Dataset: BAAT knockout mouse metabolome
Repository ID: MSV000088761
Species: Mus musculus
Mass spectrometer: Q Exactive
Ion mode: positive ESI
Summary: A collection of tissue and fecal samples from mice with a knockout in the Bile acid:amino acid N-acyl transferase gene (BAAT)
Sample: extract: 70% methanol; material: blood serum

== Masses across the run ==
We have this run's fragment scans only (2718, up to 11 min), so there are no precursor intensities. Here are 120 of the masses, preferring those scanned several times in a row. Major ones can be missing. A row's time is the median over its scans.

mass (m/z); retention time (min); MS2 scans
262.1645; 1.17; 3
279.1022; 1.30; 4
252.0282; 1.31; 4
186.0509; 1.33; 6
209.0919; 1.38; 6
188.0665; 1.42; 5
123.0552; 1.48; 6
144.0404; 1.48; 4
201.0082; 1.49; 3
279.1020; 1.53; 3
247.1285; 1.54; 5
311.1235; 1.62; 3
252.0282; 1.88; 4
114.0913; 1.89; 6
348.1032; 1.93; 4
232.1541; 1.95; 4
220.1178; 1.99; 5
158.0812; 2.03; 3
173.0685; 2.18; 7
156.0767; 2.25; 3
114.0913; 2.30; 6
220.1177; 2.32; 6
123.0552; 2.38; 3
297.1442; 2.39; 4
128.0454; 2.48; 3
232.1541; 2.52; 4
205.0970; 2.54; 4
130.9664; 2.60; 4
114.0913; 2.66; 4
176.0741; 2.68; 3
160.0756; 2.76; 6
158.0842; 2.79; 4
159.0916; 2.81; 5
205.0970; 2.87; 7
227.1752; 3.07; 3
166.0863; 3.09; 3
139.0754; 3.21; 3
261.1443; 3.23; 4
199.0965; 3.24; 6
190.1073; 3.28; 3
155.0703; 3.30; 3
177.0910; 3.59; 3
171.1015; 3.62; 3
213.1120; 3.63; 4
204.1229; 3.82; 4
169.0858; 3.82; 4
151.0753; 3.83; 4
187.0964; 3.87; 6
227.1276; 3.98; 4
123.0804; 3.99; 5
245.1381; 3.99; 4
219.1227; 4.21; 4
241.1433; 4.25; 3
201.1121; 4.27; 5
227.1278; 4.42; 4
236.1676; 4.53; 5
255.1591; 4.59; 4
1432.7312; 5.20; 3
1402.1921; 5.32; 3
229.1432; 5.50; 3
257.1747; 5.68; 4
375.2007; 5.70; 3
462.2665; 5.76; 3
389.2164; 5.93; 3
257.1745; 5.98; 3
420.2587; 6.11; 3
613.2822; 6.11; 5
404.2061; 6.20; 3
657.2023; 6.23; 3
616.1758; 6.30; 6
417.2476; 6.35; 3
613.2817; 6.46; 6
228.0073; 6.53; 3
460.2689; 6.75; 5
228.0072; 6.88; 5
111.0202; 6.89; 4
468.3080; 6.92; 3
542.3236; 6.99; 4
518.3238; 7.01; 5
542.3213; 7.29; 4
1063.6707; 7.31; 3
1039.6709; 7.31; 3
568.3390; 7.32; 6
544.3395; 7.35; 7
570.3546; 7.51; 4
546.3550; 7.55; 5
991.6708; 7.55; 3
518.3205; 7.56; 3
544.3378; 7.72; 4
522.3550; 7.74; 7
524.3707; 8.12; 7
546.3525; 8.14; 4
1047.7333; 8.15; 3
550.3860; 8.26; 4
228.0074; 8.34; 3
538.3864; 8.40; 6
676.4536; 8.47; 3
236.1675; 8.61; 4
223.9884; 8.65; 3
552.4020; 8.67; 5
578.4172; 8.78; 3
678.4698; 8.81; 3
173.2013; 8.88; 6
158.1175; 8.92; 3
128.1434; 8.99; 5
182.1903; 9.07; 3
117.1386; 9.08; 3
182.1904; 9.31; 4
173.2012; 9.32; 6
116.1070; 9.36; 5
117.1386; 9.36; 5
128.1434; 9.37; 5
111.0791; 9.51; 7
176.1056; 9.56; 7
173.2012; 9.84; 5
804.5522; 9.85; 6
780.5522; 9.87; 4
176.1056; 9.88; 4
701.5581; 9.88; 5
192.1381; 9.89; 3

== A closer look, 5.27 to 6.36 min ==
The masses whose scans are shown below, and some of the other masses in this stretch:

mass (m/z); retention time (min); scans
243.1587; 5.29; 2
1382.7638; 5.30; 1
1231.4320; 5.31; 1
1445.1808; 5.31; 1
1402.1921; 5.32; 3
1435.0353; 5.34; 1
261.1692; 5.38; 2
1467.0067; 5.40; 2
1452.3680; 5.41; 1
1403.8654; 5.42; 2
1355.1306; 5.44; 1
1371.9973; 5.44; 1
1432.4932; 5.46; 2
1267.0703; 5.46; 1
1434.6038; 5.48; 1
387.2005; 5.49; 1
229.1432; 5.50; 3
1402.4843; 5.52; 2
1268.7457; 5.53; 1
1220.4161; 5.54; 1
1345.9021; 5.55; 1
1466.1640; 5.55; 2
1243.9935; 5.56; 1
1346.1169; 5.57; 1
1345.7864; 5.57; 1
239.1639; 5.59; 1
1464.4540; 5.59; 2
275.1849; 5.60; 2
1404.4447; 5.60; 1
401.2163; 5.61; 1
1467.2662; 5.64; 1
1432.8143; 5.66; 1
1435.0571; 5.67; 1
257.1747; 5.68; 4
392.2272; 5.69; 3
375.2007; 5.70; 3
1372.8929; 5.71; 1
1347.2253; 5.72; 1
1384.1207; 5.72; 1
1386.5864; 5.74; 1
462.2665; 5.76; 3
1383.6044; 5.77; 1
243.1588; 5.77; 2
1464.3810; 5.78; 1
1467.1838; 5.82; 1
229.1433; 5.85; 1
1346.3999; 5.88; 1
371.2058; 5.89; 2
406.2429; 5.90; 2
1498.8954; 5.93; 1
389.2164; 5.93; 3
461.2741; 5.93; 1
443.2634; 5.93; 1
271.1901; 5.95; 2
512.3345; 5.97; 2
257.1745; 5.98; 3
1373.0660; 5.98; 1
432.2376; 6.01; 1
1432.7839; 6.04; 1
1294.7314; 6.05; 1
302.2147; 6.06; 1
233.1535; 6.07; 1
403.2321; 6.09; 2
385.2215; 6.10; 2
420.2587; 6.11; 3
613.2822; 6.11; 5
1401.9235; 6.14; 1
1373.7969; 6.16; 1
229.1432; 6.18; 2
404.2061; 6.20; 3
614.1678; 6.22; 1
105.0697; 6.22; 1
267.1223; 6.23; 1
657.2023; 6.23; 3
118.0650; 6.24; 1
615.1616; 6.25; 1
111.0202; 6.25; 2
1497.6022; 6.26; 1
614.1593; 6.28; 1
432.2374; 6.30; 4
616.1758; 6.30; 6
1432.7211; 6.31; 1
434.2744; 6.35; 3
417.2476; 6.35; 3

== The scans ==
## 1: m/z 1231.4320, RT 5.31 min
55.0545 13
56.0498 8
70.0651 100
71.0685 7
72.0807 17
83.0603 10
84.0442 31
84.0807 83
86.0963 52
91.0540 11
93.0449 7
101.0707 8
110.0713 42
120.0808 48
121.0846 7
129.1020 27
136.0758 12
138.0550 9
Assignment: Small ions: 138.0550 C7H8NO2+, 136.0758 C8H10NO+, 129.1020 C6H13N2O+, 120.0808 C8H10N+, 110.0713 C5H8N3+, 101.0707 C4H9N2O+, 93.0449 C5H5N2+, 91.0540 C7H7+, 86.0963 C5H12N+, 84.0807 C5H10N+, 84.0442 C4H6NO+, 83.0603 C4H7N2+, 72.0807 C4H10N+, 70.0651 C4H8N+, 56.0498 C3H6N+, 55.0545 C4H7+. Commonly read as 120.0808 (phenylalanine immonium), 110.0713 (histidine immonium), 86.0963 (leucine or isoleucine immonium), though other structures fit.

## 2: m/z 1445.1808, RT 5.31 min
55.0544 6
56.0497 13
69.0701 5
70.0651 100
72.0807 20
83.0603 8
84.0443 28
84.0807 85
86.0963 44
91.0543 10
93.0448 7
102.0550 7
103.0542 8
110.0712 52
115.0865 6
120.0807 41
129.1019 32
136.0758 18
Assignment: Small ions: 136.0758 C8H10NO+, 129.1019 C6H13N2O+, 120.0807 C8H10N+, 115.0865 C5H11N2O+, 110.0712 C5H8N3+, 103.0542 C8H7+, 102.0550 C4H8NO2+, 93.0448 C5H5N2+, 91.0543 C7H7+, 86.0963 C5H12N+, 84.0807 C5H10N+, 84.0443 C4H6NO+, 83.0603 C4H7N2+, 72.0807 C4H10N+, 70.0651 C4H8N+, 69.0701 C5H9+, 56.0497 C3H6N+, 55.0544 C4H7+. Commonly read as 136.0758 (tyrosine immonium), 120.0807 (phenylalanine immonium), 110.0712 (histidine immonium), though other structures fit.

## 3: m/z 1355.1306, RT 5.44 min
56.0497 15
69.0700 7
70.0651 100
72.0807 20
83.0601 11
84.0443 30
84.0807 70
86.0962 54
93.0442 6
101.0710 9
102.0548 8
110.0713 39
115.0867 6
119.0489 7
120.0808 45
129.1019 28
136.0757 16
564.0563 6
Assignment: Small ions: 136.0757 C8H10NO+, 129.1019 C6H13N2O+, 120.0808 C8H10N+, 115.0867 C5H11N2O+, 110.0713 C5H8N3+, 102.0548 C4H8NO2+, 101.0710 C4H9N2O+, 93.0442 C5H5N2+, 86.0962 C5H12N+, 84.0807 C5H10N+, 84.0443 C4H6NO+, 83.0601 C4H7N2+, 72.0807 C4H10N+, 70.0651 C4H8N+, 69.0700 C5H9+, 56.0497 C3H6N+. Commonly read as 136.0757 (tyrosine immonium), 120.0808 (phenylalanine immonium), 110.0713 (histidine immonium), though other structures fit.

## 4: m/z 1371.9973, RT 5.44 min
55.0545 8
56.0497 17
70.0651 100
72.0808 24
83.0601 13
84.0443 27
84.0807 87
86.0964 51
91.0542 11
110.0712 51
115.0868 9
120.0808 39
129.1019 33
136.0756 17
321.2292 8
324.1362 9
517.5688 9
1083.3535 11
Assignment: Small ions: 136.0756 C8H10NO+, 129.1019 C6H13N2O+, 120.0808 C8H10N+, 115.0868 C5H11N2O+, 110.0712 C5H8N3+, 91.0542 C7H7+, 86.0964 C5H12N+, 84.0807 C5H10N+, 84.0443 C4H6NO+, 83.0601 C4H7N2+, 72.0808 C4H10N+, 70.0651 C4H8N+, 56.0497 C3H6N+, 55.0545 C4H7+. Commonly read as 136.0756 (tyrosine immonium), 120.0808 (phenylalanine immonium), 110.0712 (histidine immonium), though other structures fit.

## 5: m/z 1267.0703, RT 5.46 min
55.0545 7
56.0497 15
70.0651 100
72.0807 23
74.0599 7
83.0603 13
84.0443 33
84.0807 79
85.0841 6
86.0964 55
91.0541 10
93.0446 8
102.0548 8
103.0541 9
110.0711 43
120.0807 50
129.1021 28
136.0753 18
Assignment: Small ions: 136.0753 C8H10NO+, 129.1021 C6H13N2O+, 120.0807 C8H10N+, 110.0711 C5H8N3+, 103.0541 C8H7+, 102.0548 C4H8NO2+, 93.0446 C5H5N2+, 91.0541 C7H7+, 86.0964 C5H12N+, 84.0807 C5H10N+, 84.0443 C4H6NO+, 83.0603 C4H7N2+, 74.0599 C3H8NO+, 72.0807 C4H10N+, 70.0651 C4H8N+, 56.0497 C3H6N+, 55.0545 C4H7+. Commonly read as 136.0753 (tyrosine immonium), 120.0807 (phenylalanine immonium), 110.0711 (histidine immonium), though other structures fit.

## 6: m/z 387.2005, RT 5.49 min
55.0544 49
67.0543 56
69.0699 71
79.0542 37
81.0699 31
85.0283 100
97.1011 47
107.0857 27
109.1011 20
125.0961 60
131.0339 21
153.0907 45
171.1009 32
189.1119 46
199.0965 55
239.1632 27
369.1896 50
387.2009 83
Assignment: Composition C19H31O8+; not identified further. (p = 0.94).
Fragment ions:
- 55.0544 C4H7+
- 67.0543 C5H7+
- 69.0699 C5H9+
- 79.0542 C6H7+
- 81.0699 C6H9+
- 85.0283 C4H5O2+
- 97.1011 C7H13+
- 107.0857 C8H11+
- 109.1011 C8H13+
- 125.0961 C8H13O+
- 131.0339 C5H7O4+
- 153.0907 C9H13O2+
- 171.1009 C9H15O3+
- 189.1119 C9H17O4+
- 199.0965 C10H15O4+
- 239.1632 C14H23O3+
- 369.1896 C19H29O7+ (loss of H2O)
- 387.2009 C19H31O8+ precursor

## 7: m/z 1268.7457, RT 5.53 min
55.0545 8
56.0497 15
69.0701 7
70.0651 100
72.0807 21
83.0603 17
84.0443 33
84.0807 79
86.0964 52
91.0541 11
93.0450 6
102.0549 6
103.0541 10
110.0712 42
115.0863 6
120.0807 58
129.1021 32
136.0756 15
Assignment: Small ions: 136.0756 C8H10NO+, 129.1021 C6H13N2O+, 120.0807 C8H10N+, 115.0863 C5H11N2O+, 110.0712 C5H8N3+, 103.0541 C8H7+, 102.0549 C4H8NO2+, 93.0450 C5H5N2+, 91.0541 C7H7+, 86.0964 C5H12N+, 84.0807 C5H10N+, 84.0443 C4H6NO+, 83.0603 C4H7N2+, 72.0807 C4H10N+, 70.0651 C4H8N+, 69.0701 C5H9+, 56.0497 C3H6N+, 55.0545 C4H7+. Commonly read as 136.0756 (tyrosine immonium), 120.0807 (phenylalanine immonium), 110.0712 (histidine immonium), though other structures fit.

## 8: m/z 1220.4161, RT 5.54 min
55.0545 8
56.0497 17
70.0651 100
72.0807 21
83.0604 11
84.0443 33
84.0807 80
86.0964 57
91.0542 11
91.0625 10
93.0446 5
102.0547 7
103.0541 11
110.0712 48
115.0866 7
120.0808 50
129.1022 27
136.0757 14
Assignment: Small ions: 136.0757 C8H10NO+, 129.1022 C6H13N2O+, 120.0808 C8H10N+, 115.0866 C5H11N2O+, 110.0712 C5H8N3+, 103.0541 C8H7+, 102.0547 C4H8NO2+, 93.0446 C5H5N2+, 91.0542 C7H7+, 86.0964 C5H12N+, 84.0807 C5H10N+, 84.0443 C4H6NO+, 83.0604 C4H7N2+, 72.0807 C4H10N+, 70.0651 C4H8N+, 56.0497 C3H6N+, 55.0545 C4H7+. Commonly read as 120.0808 (phenylalanine immonium), 110.0712 (histidine immonium), 86.0964 (leucine or isoleucine immonium), though other structures fit.

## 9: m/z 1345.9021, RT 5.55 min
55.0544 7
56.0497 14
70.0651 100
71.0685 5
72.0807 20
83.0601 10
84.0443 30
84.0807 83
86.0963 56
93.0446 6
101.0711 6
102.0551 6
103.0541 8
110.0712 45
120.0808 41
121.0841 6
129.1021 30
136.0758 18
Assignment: Small ions: 136.0758 C8H10NO+, 129.1021 C6H13N2O+, 120.0808 C8H10N+, 110.0712 C5H8N3+, 103.0541 C8H7+, 102.0551 C4H8NO2+, 101.0711 C4H9N2O+, 93.0446 C5H5N2+, 86.0963 C5H12N+, 84.0807 C5H10N+, 84.0443 C4H6NO+, 83.0601 C4H7N2+, 72.0807 C4H10N+, 70.0651 C4H8N+, 56.0497 C3H6N+, 55.0544 C4H7+. Commonly read as 136.0758 (tyrosine immonium), 120.0808 (phenylalanine immonium), 110.0712 (histidine immonium), though other structures fit.

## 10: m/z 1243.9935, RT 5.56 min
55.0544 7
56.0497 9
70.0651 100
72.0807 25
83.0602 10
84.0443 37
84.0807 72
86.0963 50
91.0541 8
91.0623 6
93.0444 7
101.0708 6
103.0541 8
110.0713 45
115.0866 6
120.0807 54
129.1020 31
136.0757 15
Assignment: Small ions: 136.0757 C8H10NO+, 129.1020 C6H13N2O+, 120.0807 C8H10N+, 115.0866 C5H11N2O+, 110.0713 C5H8N3+, 103.0541 C8H7+, 101.0708 C4H9N2O+, 93.0444 C5H5N2+, 91.0541 C7H7+, 86.0963 C5H12N+, 84.0807 C5H10N+, 84.0443 C4H6NO+, 83.0602 C4H7N2+, 72.0807 C4H10N+, 70.0651 C4H8N+, 56.0497 C3H6N+, 55.0544 C4H7+. Commonly read as 120.0807 (phenylalanine immonium), 110.0713 (histidine immonium), 86.0963 (leucine or isoleucine immonium), though other structures fit.

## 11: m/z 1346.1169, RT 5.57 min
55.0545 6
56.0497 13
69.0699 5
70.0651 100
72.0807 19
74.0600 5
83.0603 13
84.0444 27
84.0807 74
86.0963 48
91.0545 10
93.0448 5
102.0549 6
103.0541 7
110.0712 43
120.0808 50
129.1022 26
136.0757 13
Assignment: Small ions: 136.0757 C8H10NO+, 129.1022 C6H13N2O+, 120.0808 C8H10N+, 110.0712 C5H8N3+, 103.0541 C8H7+, 102.0549 C4H8NO2+, 93.0448 C5H5N2+, 91.0545 C7H7+, 86.0963 C5H12N+, 84.0807 C5H10N+, 84.0444 C4H6NO+, 83.0603 C4H7N2+, 74.0600 C3H8NO+, 72.0807 C4H10N+, 70.0651 C4H8N+, 69.0699 C5H9+, 56.0497 C3H6N+, 55.0545 C4H7+. Commonly read as 120.0808 (phenylalanine immonium), 110.0712 (histidine immonium), 86.0963 (leucine or isoleucine immonium), though other structures fit.

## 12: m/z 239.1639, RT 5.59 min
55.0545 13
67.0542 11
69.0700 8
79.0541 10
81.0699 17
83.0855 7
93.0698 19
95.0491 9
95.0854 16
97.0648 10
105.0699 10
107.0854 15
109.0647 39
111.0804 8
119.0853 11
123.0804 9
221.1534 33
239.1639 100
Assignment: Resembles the [M+H-2H2O]+ spectrum of FA 18:2;O3 (m/z 293.2111); the precursor differs by -C4H6. Ion formula C14H23O3+. The formula is firmer than the structure.
Fragment ions:
- 55.0545 C4H7+
- 67.0542 C5H7+
- 69.0700 C5H9+
- 79.0541 C6H7+
- 81.0699 C6H9+
- 83.0855 C6H11+
- 93.0698 C7H9+
- 95.0491 C6H7O+
- 95.0854 C7H11+
- 97.0648 C6H9O+
- 105.0699 C8H9+
- 107.0854 C8H11+
- 109.0647 C7H9O+
- 119.0853 C9H11+
- 123.0804 C8H11O+
- 221.1534 C14H21O2+ (loss of H2O)
- 239.1639 C14H23O3+ precursor

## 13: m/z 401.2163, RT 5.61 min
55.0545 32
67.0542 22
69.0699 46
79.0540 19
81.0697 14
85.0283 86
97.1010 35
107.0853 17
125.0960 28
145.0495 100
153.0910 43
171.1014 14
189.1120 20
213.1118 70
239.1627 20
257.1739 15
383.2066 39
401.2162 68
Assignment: Ion formula probably C20H33O8+. (p = 0.69).
Fragment ions:
- 55.0545 C4H7+
- 67.0542 C5H7+
- 69.0699 C5H9+
- 79.0540 C6H7+
- 81.0697 C6H9+
- 85.0283 C4H5O2+
- 97.1010 C7H13+
- 107.0853 C8H11+
- 125.0960 C8H13O+
- 145.0495 C6H9O4+
- 153.0910 C9H13O2+
- 171.1014 C9H15O3+
- 189.1120 C9H17O4+
- 213.1118 C11H17O4+
- 257.1739 C14H25O4+
- 383.2066 C20H31O7+ (loss of H2O)
- 401.2162 C20H33O8+ precursor

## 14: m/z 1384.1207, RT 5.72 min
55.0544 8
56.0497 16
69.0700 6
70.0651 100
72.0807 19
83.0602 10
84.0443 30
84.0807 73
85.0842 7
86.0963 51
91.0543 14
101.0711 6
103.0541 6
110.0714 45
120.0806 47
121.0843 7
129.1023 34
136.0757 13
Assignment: Small ions: 136.0757 C8H10NO+, 129.1023 C6H13N2O+, 120.0806 C8H10N+, 110.0714 C5H8N3+, 103.0541 C8H7+, 101.0711 C4H9N2O+, 91.0543 C7H7+, 86.0963 C5H12N+, 84.0807 C5H10N+, 84.0443 C4H6NO+, 83.0602 C4H7N2+, 72.0807 C4H10N+, 70.0651 C4H8N+, 69.0700 C5H9+, 56.0497 C3H6N+, 55.0544 C4H7+. Commonly read as 120.0806 (phenylalanine immonium), 110.0714 (histidine immonium), 86.0963 (leucine or isoleucine immonium), though other structures fit.

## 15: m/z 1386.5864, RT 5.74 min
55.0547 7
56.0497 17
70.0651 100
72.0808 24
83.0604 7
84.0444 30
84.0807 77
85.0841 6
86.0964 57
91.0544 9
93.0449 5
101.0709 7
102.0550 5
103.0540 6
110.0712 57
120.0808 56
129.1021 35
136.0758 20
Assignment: Small ions: 136.0758 C8H10NO+, 129.1021 C6H13N2O+, 120.0808 C8H10N+, 110.0712 C5H8N3+, 103.0540 C8H7+, 102.0550 C4H8NO2+, 101.0709 C4H9N2O+, 93.0449 C5H5N2+, 91.0544 C7H7+, 86.0964 C5H12N+, 84.0807 C5H10N+, 84.0444 C4H6NO+, 83.0604 C4H7N2+, 72.0808 C4H10N+, 70.0651 C4H8N+, 56.0497 C3H6N+, 55.0547 C4H7+. Commonly read as 136.0758 (tyrosine immonium), 120.0808 (phenylalanine immonium), 110.0712 (histidine immonium), though other structures fit.

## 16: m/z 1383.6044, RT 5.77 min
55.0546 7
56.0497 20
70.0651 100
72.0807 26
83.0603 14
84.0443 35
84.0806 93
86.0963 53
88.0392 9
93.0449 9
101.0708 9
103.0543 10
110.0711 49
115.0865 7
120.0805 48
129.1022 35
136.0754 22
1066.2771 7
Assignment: Small ions: 136.0754 C8H10NO+, 129.1022 C6H13N2O+, 120.0805 C8H10N+, 115.0865 C5H11N2O+, 110.0711 C5H8N3+, 103.0543 C8H7+, 101.0708 C4H9N2O+, 93.0449 C5H5N2+, 88.0392 C3H6NO2+, 86.0963 C5H12N+, 84.0806 C5H10N+, 84.0443 C4H6NO+, 83.0603 C4H7N2+, 72.0807 C4H10N+, 70.0651 C4H8N+, 56.0497 C3H6N+, 55.0546 C4H7+. Commonly read as 136.0754 (tyrosine immonium), 120.0805 (phenylalanine immonium), 110.0711 (histidine immonium), though other structures fit.

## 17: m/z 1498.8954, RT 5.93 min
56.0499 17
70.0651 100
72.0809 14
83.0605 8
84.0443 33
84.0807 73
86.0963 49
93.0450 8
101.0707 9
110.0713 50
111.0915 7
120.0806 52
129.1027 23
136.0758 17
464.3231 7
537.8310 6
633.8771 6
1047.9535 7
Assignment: Small ions: 136.0758 C8H10NO+, 129.1027 C6H13N2O+, 120.0806 C8H10N+, 111.0915 C6H11N2+, 110.0713 C5H8N3+, 101.0707 C4H9N2O+, 93.0450 C5H5N2+, 86.0963 C5H12N+, 84.0807 C5H10N+, 84.0443 C4H6NO+, 83.0605 C4H7N2+, 72.0809 C4H10N+, 70.0651 C4H8N+, 56.0499 C3H6N+. Commonly read as 136.0758 (tyrosine immonium), 120.0806 (phenylalanine immonium), 110.0713 (histidine immonium), though other structures fit.

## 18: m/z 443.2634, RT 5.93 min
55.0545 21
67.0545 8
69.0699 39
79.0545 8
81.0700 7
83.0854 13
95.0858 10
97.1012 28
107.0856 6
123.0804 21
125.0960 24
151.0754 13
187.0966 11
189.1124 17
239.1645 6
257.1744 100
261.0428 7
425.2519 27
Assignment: Composition C23H39O8+; not identified further. (p = 0.96).
Fragment ions:
- 55.0545 C4H7+
- 67.0545 C5H7+
- 69.0699 C5H9+
- 79.0545 C6H7+
- 81.0700 C6H9+
- 83.0854 C6H11+
- 95.0858 C7H11+
- 97.1012 C7H13+
- 107.0856 C8H11+
- 123.0804 C8H11O+
- 125.0960 C8H13O+
- 151.0754 C9H11O2+
- 187.0966 C9H15O4+
- 189.1124 C9H17O4+
- 239.1645 C14H23O3+
- 257.1744 C14H25O4+
- 425.2519 C23H37O7+ (loss of H2O)

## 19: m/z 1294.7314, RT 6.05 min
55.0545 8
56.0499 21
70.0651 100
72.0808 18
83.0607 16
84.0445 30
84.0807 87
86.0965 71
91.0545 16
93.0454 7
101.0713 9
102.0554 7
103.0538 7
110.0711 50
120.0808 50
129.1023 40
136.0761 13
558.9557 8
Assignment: Small ions: 136.0761 C8H10NO+, 129.1023 C6H13N2O+, 120.0808 C8H10N+, 110.0711 C5H8N3+, 103.0538 C8H7+, 102.0554 C4H8NO2+, 101.0713 C4H9N2O+, 91.0545 C7H7+, 86.0965 C5H12N+, 84.0807 C5H10N+, 84.0445 C4H6NO+, 83.0607 C4H7N2+, 72.0808 C4H10N+, 70.0651 C4H8N+, 56.0499 C3H6N+, 55.0545 C4H7+. Commonly read as 120.0808 (phenylalanine immonium), 110.0711 (histidine immonium), 91.0545 (benzyl or tropylium), though other structures fit.

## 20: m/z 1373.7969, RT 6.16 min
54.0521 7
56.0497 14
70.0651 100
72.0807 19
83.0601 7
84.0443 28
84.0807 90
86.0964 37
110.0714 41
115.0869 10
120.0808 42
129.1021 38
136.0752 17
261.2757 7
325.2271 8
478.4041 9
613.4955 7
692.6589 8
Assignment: Small ions: 129.1021 C6H13N2O+, 120.0808 C8H10N+, 115.0869 C5H11N2O+, 110.0714 C5H8N3+, 86.0964 C5H12N+, 84.0807 C5H10N+, 84.0443 C4H6NO+, 83.0601 C4H7N2+, 72.0807 C4H10N+, 70.0651 C4H8N+, 56.0497 C3H6N+. Commonly read as 120.0808 (phenylalanine immonium), 110.0714 (histidine immonium), 86.0964 (leucine or isoleucine immonium), though other structures fit.

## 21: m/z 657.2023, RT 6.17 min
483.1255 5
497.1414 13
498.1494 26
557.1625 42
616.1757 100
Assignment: Candidate ion formulas, none certain: C42H29N2O6+, score 0.18.

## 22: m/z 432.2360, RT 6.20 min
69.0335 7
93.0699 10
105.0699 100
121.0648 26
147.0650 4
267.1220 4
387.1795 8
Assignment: Ion formula probably C24H34NO6+. (p = 0.85).
Fragment ions:
- 69.0335 C4H5O+
- 93.0699 C7H9+
- 105.0699 C8H9+
- 121.0648 C8H9O+
- 147.0650 C6H11O4+
- 267.1220 C14H19O5+
- 387.1795 C22H27O6+ (loss of C2H7N)

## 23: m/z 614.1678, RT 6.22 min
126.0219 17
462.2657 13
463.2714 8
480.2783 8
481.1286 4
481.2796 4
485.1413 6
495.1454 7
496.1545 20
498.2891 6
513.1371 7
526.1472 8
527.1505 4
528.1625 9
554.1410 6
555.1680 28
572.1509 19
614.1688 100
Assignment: Unassigned.

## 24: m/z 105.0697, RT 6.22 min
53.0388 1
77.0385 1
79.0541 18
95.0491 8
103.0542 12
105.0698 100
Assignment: Composition C8H9+; not identified further.

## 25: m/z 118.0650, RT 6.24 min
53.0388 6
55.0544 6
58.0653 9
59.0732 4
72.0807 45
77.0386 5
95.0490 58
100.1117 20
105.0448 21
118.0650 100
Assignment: Composition C8H8N+; not identified further.

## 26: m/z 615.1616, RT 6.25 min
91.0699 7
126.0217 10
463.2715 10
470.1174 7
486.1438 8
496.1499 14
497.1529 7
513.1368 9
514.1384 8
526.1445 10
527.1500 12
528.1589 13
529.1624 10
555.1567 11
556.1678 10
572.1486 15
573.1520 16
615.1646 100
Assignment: C27H30BrF2N8O2+ fits the precursor's mass; [M+H]+ of C27H29BrF2N8O2. Structure not assigned.
Fragment ions:
- 470.1174 C22H25BrN5O2+
- 513.1368 C22H26BrN8O2+
- 526.1445 C23H27BrN8O2+•
- 527.1500 C23H28BrN8O2+ (loss of C4H2F2)
- 528.1589 C23H29BrN8O2+•
- 555.1567 C26H28BrF2N7+•
- 556.1678 C25H30BrFN8O+•
- 573.1520 C25H28BrF2N8O+ (loss of C2H2O)
- 615.1646 C27H30BrF2N8O2+ precursor

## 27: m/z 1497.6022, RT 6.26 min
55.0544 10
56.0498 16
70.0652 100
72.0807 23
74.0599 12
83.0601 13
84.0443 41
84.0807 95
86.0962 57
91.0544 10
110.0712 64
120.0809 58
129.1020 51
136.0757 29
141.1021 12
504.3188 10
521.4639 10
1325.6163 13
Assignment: Small ions: 141.1021 C7H13N2O+, 136.0757 C8H10NO+, 129.1020 C6H13N2O+, 120.0809 C8H10N+, 110.0712 C5H8N3+, 91.0544 C7H7+, 86.0962 C5H12N+, 84.0807 C5H10N+, 84.0443 C4H6NO+, 83.0601 C4H7N2+, 74.0599 C3H8NO+, 72.0807 C4H10N+, 70.0652 C4H8N+, 56.0498 C3H6N+, 55.0544 C4H7+. Commonly read as 136.0757 (tyrosine immonium), 120.0809 (phenylalanine immonium), 110.0712 (histidine immonium), though other structures fit.

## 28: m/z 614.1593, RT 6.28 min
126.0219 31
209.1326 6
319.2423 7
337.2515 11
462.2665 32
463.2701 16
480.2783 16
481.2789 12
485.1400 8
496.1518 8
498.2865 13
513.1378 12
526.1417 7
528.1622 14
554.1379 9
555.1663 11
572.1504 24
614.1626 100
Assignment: Neutral losses: C2H2O to 572.1504, C2H4O2 to 554.1379.

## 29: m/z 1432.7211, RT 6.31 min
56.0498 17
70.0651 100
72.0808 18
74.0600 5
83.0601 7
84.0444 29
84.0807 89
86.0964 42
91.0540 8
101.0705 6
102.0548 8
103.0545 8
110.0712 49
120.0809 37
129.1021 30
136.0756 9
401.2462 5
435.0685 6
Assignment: Small ions: 136.0756 C8H10NO+, 129.1021 C6H13N2O+, 120.0809 C8H10N+, 110.0712 C5H8N3+, 103.0545 C8H7+, 102.0548 C4H8NO2+, 101.0705 C4H9N2O+, 91.0540 C7H7+, 86.0964 C5H12N+, 84.0807 C5H10N+, 84.0444 C4H6NO+, 83.0601 C4H7N2+, 74.0600 C3H8NO+, 72.0808 C4H10N+, 70.0651 C4H8N+, 56.0498 C3H6N+. Commonly read as 120.0809 (phenylalanine immonium), 110.0712 (histidine immonium), 86.0964 (leucine or isoleucine immonium), though other structures fit.

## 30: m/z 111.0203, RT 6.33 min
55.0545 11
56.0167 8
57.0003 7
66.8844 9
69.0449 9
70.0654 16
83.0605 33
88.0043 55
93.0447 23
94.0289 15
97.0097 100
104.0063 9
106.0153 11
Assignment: Unassigned.

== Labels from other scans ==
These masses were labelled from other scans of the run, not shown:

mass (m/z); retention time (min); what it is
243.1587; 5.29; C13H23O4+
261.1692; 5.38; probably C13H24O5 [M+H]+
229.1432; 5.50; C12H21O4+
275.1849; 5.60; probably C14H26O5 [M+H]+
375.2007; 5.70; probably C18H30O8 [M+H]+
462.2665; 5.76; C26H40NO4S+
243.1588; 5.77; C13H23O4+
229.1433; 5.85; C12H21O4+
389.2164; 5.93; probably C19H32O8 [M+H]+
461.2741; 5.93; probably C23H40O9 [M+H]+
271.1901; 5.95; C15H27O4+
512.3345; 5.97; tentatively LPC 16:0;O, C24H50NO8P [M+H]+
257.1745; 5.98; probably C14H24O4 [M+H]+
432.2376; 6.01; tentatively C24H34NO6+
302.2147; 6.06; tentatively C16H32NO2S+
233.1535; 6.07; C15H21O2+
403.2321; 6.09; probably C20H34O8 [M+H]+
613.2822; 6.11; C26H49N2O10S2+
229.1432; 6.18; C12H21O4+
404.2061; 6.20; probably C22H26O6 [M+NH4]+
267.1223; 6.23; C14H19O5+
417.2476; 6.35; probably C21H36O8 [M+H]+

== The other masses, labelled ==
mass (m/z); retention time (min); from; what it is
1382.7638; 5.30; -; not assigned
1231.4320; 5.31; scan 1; not assigned
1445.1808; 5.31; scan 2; not assigned
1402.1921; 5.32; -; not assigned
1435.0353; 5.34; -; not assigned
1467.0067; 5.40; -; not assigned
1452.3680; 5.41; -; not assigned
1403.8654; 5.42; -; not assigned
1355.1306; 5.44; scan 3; not assigned
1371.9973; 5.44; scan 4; not assigned
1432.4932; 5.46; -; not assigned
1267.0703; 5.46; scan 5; not assigned
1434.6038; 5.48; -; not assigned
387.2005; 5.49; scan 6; C19H31O8+
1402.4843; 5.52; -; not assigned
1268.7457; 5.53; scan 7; not assigned
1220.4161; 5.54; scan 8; not assigned
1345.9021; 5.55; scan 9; not assigned
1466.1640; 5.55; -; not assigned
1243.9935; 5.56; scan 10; not assigned
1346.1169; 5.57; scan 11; not assigned
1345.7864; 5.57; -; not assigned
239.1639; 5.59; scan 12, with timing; probably [M+H-2H2O]+ of the molecule that gives 275.1849 (C14H26O5)
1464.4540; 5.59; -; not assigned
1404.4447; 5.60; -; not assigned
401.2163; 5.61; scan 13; tentatively C20H33O8+
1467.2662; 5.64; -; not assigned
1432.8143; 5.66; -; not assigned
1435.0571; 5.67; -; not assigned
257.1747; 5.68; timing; probably [M+H-H2O]+ of the molecule that gives 275.1849 (C14H26O5)
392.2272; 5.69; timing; probably [M+NH4]+ of the molecule that gives 375.2007 (C18H30O8)
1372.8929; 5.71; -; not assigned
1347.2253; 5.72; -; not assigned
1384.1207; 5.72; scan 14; not assigned
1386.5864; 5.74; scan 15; not assigned
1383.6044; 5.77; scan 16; not assigned
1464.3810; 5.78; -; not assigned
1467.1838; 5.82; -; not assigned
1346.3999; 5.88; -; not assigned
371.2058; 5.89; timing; probably [M+H-H2O]+ of the molecule that gives 389.2164 (C19H32O8)
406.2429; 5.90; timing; probably [M+NH4]+ of the molecule that gives 389.2164 (C19H32O8)
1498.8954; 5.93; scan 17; not assigned
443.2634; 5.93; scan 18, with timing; probably [M+H-H2O]+ of the molecule that gives 461.2741 (C23H40O9)
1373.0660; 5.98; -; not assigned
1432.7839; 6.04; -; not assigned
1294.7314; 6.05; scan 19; not assigned
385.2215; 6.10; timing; probably [M+H-H2O]+ of the molecule that gives 403.2321 (C20H34O8)
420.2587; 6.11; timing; probably [M+NH4]+ of the molecule that gives 403.2321 (C20H34O8)
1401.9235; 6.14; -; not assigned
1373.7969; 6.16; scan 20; not assigned
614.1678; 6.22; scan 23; not assigned
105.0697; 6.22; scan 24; probably C8H9+
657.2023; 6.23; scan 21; not assigned
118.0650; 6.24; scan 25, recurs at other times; probably C8H8N+ (perhaps background, or a peak's tail)
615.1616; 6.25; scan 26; probably C27H29BrF2N8O2 [M+H]+
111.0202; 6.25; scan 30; not assigned
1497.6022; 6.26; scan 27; not assigned
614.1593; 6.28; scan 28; not assigned
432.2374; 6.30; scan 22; tentatively C24H34NO6+
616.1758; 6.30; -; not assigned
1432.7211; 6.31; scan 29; not assigned
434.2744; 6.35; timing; probably [M+NH4]+ of the molecule that gives 417.2476 (C21H36O8)

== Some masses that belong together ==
- At 5.60 min, 3 masses probably come from one molecule, C14H26O5: 275.1849 [M+H]+, 257.1747 [M+H-H2O]+ and 239.1639 [M+H-2H2O]+.
- At 5.70 min, 2 masses probably come from one molecule, C18H30O8: 375.2007 [M+H]+ and 392.2272 [M+NH4]+.
- At 5.93 min, 3 masses probably come from one molecule, C19H32O8: 389.2164 [M+H]+, 406.2429 [M+NH4]+ and 371.2058 [M+H-H2O]+.
- At 5.93 min, 2 masses probably come from one molecule, C23H40O9: 461.2741 [M+H]+ and 443.2634 [M+H-H2O]+.
- At 6.09 min, 3 masses probably come from one molecule, C20H34O8: 403.2321 [M+H]+, 420.2587 [M+NH4]+ and 385.2215 [M+H-H2O]+.
- At 6.35 min, 2 masses probably come from one molecule, C21H36O8: 417.2476 [M+H]+ and 434.2744 [M+NH4]+.